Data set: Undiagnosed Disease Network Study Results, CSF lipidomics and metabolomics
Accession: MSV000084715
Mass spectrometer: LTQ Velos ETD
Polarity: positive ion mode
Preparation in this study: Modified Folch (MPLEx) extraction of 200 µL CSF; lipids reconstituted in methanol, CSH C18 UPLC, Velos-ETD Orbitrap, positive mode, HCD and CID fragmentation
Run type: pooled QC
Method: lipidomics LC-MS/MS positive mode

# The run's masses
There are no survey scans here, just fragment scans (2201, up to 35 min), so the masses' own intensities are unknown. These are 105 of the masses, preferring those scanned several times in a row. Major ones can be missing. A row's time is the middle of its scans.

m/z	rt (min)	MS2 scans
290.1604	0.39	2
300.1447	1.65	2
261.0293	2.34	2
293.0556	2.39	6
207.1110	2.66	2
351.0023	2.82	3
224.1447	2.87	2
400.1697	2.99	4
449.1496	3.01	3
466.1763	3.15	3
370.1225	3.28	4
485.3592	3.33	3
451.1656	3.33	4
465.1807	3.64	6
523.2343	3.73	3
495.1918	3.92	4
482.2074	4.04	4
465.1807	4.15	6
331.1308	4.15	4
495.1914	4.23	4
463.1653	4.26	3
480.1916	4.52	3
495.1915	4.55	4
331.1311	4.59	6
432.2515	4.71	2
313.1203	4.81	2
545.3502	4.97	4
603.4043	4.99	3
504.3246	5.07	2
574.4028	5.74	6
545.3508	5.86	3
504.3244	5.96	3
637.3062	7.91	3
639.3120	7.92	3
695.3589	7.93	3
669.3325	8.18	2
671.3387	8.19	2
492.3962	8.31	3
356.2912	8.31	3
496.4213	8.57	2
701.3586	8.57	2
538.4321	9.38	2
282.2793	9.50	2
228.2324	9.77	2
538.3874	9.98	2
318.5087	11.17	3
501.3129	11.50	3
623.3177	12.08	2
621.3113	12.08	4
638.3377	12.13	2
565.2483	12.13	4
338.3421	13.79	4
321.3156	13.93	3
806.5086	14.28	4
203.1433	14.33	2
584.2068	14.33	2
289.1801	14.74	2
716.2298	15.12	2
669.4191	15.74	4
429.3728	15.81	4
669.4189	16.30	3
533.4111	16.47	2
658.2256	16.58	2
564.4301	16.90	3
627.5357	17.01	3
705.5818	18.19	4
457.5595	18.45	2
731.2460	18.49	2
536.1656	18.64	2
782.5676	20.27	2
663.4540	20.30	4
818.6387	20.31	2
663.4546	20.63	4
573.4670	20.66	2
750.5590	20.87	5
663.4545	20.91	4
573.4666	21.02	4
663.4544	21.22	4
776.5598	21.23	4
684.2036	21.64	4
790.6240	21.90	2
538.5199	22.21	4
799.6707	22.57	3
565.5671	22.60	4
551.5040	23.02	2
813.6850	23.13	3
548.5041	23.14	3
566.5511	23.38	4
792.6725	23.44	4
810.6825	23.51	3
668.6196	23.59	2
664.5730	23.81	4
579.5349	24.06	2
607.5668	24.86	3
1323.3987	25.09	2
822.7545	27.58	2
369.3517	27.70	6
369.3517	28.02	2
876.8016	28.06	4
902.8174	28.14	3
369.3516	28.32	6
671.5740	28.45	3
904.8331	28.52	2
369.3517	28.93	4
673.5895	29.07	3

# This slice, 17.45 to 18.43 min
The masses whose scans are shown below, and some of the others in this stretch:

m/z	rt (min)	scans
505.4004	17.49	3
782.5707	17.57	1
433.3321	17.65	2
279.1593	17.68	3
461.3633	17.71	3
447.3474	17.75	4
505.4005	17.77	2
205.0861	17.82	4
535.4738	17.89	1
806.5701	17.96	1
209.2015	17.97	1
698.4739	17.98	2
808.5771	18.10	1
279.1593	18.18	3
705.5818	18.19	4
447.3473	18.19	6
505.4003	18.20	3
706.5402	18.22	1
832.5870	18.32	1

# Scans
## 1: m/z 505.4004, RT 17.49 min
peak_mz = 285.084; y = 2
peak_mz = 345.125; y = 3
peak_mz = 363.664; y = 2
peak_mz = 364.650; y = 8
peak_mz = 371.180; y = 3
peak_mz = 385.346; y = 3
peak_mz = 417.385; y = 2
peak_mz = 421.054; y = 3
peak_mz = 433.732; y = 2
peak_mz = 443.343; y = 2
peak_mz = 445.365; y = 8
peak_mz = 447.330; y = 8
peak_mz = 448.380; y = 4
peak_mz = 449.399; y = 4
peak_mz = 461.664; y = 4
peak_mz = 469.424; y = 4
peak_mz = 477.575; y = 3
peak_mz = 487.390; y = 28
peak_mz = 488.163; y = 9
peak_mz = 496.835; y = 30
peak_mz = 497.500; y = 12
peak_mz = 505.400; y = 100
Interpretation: Best ion formula, uncertain: C30H53N2O4+. This scan alone may not settle the call.

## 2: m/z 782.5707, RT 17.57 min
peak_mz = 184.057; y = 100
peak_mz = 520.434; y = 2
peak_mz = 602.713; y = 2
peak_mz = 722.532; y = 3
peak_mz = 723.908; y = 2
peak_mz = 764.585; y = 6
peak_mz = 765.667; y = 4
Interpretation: Ion formula C44H81NO8P+; adduct and structure open.

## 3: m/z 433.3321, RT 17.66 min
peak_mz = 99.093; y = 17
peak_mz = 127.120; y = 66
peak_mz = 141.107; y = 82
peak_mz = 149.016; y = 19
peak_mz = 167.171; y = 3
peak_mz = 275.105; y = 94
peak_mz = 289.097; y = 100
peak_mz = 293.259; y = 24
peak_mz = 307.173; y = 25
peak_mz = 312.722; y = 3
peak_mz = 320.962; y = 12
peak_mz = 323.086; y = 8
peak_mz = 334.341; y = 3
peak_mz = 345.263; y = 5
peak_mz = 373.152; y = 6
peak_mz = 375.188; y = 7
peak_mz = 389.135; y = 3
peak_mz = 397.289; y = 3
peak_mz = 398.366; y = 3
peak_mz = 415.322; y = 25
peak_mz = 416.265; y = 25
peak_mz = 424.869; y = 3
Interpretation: Best ion formula, uncertain: C27H45O4+. This scan alone may not settle the call. Some main peaks are unassigned, so the spectrum may be mixed.

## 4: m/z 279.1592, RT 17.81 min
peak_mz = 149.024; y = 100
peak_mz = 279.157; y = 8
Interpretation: C16H23O4+; most likely C16H22O4 as [M+H]+. No structure assigned. Likely class: Benzene and substituted derivatives.
Chance of each structure for C16H22O4 [M+H]+:
Dibutyl phthalate, CCCCOC(=O)c1ccccc1C(=O)OCCCC (34%)
Octyl hydrogen phthalate, CCCCCCCCOC(=O)c1ccccc1C(=O)O (6%)
Diisobutyl phthalate, CC(C)COC(=O)c1ccccc1C(=O)OCC(C)C (6%)
none of these (54%)
Annotated peaks:
149.024 C8H5O3+
279.157 precursor

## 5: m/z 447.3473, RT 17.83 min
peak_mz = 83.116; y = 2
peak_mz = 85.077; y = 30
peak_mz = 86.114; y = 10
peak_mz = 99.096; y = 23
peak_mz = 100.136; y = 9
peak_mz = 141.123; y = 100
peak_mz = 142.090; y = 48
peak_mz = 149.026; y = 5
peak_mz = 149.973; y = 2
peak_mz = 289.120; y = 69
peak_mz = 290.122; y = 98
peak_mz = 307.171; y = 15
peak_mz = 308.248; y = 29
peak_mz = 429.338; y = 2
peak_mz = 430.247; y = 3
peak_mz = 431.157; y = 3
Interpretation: Best ion formula, uncertain: C28H47O4+. This scan alone may not settle the call. Some main peaks are unassigned, so the spectrum may be mixed.

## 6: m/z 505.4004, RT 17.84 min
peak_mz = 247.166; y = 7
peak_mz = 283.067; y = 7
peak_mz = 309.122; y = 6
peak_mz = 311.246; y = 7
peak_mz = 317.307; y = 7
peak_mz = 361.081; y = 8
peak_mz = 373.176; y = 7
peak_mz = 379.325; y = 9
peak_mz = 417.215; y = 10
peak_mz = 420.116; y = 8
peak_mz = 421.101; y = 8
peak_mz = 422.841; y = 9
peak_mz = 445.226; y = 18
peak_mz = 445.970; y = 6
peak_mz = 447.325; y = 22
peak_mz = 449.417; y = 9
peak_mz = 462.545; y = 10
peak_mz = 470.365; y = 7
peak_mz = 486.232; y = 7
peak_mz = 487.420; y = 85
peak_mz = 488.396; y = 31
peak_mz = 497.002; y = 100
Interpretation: Best ion formula, uncertain: C30H53N2O4+. This scan alone may not settle the call.

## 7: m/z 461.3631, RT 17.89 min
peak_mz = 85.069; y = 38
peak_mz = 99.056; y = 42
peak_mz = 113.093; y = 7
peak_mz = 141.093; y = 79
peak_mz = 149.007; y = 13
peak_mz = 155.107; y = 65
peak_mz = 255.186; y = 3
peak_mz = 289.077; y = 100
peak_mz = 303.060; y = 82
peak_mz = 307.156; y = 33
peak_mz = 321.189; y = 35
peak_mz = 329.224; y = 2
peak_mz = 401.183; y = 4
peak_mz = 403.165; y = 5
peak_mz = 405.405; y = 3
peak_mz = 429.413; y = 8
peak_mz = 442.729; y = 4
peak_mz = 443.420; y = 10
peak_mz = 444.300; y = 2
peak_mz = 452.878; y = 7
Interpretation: Best ion formula, uncertain: C29H49O4+. This scan alone may not settle the call. Some main peaks are unassigned, so the spectrum may be mixed.

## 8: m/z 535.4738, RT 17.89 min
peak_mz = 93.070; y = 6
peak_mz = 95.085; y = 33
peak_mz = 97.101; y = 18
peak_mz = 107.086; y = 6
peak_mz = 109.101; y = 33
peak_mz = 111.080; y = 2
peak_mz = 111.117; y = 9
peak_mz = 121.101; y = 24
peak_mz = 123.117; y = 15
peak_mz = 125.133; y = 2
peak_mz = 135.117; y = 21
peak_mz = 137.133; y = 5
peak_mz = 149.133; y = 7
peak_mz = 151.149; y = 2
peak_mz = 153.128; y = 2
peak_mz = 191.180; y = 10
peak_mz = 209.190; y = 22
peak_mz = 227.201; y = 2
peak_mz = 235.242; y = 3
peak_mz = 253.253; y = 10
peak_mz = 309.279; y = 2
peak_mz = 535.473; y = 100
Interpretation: Best ion formula, uncertain: C34H63O4+.
Annotated peaks:
93.070 C7H9+
95.085 C7H11+
97.101 C7H13+
107.086 C8H11+
109.101 C8H13+
111.080 C7H11O+
111.117 C8H15+
121.101 C9H13+
123.117 C9H15+
125.133 C9H17+
135.117 C10H15+
137.133 C10H17+
149.133 C11H17+
151.149 C11H19+
153.128 C10H17O+
191.180 C14H23+
209.190 C14H25O+
227.201 C14H27O2+
235.242 C17H31+
253.253 C17H33O+
309.279 C20H37O2+
535.473 precursor

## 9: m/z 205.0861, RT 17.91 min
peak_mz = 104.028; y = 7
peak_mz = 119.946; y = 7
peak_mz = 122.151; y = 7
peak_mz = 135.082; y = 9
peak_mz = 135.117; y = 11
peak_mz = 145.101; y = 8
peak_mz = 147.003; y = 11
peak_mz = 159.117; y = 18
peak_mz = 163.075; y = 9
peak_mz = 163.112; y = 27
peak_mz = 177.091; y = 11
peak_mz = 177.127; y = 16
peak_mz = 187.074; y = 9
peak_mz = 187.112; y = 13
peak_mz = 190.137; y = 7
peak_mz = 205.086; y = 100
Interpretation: Best ion formula, uncertain: C12H13O3+. This scan alone may not settle the call.

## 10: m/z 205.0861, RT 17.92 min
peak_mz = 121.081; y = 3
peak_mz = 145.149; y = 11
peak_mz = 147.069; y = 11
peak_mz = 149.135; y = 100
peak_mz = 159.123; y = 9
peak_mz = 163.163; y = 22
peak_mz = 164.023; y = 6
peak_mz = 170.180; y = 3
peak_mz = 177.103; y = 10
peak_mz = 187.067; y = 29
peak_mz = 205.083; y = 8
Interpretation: Best ion formula, uncertain: C12H13O3+. This scan alone may not settle the call. Some main peaks are unassigned, so the spectrum may be mixed.

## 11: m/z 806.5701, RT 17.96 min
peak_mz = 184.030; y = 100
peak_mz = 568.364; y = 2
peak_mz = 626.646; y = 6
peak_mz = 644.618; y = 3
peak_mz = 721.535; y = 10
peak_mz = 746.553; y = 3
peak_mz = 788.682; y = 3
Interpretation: Best ion formula, uncertain: C46H81NO8P+. This scan alone may not settle the call.

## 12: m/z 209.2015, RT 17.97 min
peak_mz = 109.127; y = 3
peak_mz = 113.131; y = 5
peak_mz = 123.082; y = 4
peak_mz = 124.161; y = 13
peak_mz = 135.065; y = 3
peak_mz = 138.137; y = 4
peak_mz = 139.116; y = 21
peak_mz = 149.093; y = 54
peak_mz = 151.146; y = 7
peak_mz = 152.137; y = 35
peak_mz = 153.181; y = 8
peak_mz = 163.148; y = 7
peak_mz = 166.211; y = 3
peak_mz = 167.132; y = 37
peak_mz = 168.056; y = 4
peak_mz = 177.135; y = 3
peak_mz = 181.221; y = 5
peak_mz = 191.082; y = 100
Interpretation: Small ions: 163.148 C12H19+. Formula: undetermined. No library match.

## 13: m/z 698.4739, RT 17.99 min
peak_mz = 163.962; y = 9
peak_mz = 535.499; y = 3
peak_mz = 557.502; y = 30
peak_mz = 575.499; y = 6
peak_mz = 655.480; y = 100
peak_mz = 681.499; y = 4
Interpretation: Ion formula C36H70NNaO8P+; adduct and structure open. This scan alone may not settle the call. Some main peaks are unassigned, so the spectrum may be mixed.

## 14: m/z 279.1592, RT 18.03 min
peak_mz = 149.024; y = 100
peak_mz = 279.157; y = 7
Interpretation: Ion formula C16H23O4+; adduct and structure open. Likely class: Benzene and substituted derivatives. This scan alone may not settle the call.
Chance of each structure for C16H22O4 [M+H]+:
Diisobutyl phthalate, CC(C)COC(=O)c1ccccc1C(=O)OCC(C)C (19%)
Dibutyl phthalate, CCCCOC(=O)c1ccccc1C(=O)OCCCC (5%)
Octyl hydrogen phthalate, CCCCCCCCOC(=O)c1ccccc1C(=O)O (5%)
none of these (71%)
Annotated peaks:
149.024 C8H5O3+
279.157 precursor

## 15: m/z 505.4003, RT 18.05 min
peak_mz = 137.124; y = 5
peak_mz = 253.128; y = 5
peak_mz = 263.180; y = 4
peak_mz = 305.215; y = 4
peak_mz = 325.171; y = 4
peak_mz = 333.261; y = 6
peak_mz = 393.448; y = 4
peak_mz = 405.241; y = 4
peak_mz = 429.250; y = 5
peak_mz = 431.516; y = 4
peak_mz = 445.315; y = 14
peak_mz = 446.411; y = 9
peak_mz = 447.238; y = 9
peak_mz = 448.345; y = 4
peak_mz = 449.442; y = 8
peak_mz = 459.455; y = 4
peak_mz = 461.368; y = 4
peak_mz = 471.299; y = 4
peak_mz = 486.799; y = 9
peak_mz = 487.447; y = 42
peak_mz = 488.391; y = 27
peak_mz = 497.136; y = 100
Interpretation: Best ion formula, uncertain: C30H53N2O4+. This scan alone may not settle the call.

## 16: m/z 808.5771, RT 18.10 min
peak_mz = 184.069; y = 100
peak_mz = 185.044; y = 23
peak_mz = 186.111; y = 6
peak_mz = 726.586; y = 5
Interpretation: Best ion formula, uncertain: C46H81NO8P+. The selected precursor is its M+2 isotope peak.

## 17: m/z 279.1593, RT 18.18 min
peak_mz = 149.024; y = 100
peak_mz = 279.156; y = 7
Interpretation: C16H23O4+; most likely C16H22O4 as [M+H]+. No structure assigned. Likely class: Benzene and substituted derivatives.
Annotated peaks:
149.024 C8H5O3+

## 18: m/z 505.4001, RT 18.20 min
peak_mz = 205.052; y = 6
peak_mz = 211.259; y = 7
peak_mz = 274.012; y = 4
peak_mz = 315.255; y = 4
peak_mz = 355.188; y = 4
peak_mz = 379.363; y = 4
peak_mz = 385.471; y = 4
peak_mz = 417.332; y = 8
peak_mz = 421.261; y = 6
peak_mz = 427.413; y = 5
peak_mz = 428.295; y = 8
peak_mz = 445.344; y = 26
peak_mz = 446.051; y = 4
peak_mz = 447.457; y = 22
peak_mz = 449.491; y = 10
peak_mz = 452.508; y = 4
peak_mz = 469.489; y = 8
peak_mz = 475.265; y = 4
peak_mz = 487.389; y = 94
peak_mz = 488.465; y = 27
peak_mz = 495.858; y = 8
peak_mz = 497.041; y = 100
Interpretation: Best ion formula, uncertain: C30H53N2O4+.

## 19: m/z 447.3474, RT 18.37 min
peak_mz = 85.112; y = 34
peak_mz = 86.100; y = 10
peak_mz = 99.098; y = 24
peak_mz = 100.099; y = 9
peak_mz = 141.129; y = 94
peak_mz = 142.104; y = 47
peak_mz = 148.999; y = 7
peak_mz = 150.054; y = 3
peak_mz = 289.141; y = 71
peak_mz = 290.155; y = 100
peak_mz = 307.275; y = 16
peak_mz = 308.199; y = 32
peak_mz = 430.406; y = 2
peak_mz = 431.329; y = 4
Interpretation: Best ion formula, uncertain: C28H47O4+. This scan alone may not settle the call. Some main peaks are unassigned, so the spectrum may be mixed.

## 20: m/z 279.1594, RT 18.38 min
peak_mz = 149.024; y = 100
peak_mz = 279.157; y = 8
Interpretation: C16H23O4+; most likely C16H22O4 as [M+H]+. No structure assigned. Likely class: Benzene and substituted derivatives.
Annotated peaks:
149.024 C8H5O3+
279.157 precursor

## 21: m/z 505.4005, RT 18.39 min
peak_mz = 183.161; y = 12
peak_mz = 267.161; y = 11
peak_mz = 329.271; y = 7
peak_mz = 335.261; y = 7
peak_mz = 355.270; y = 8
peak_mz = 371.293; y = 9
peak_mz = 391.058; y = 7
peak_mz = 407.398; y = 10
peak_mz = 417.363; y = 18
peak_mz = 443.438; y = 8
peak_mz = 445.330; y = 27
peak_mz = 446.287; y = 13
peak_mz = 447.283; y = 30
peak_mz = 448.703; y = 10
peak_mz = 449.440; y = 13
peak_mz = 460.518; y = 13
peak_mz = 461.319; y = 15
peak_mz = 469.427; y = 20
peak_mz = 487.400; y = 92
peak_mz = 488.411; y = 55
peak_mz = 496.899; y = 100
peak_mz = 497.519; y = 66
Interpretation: Best ion formula, uncertain: C30H53N2O4+. This scan alone may not settle the call.

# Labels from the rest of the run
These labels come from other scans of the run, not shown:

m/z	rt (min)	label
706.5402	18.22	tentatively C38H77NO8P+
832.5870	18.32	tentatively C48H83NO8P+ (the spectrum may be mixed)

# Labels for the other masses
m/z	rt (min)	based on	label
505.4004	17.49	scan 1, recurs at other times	tentatively C30H53N2O4+ (perhaps background, or a peak's tail)
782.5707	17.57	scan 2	probably C44H81NO8P+
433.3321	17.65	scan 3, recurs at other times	tentatively C27H45O4+ (the spectrum may be mixed) (perhaps background, or a peak's tail)
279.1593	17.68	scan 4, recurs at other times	probably C16H22O4 [M+H]+ (perhaps background, or a peak's tail)
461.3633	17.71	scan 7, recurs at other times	tentatively C29H49O4+ (the spectrum may be mixed) (perhaps background, or a peak's tail)
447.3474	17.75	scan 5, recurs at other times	tentatively C28H47O4+ (the spectrum may be mixed) (perhaps background, or a peak's tail)
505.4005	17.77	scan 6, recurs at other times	tentatively C30H53N2O4+ (perhaps background, or a peak's tail)
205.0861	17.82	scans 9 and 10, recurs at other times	tentatively C12H13O3+ (perhaps background, or a peak's tail)
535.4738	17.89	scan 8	tentatively C34H63O4+
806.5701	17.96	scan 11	tentatively C46H81NO8P+
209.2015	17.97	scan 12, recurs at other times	no label (perhaps background, or a peak's tail)
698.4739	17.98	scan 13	probably C36H70NNaO8P+ (the spectrum may be mixed)
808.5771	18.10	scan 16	perhaps an isotope peak of C46H81NO8P+
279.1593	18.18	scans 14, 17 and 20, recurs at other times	probably C16H22O4 [M+H]+ (perhaps background, or a peak's tail)
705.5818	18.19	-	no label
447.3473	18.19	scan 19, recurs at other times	tentatively C28H47O4+ (the spectrum may be mixed) (perhaps background, or a peak's tail)
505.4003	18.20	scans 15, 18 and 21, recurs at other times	tentatively C30H53N2O4+ (perhaps background, or a peak's tail)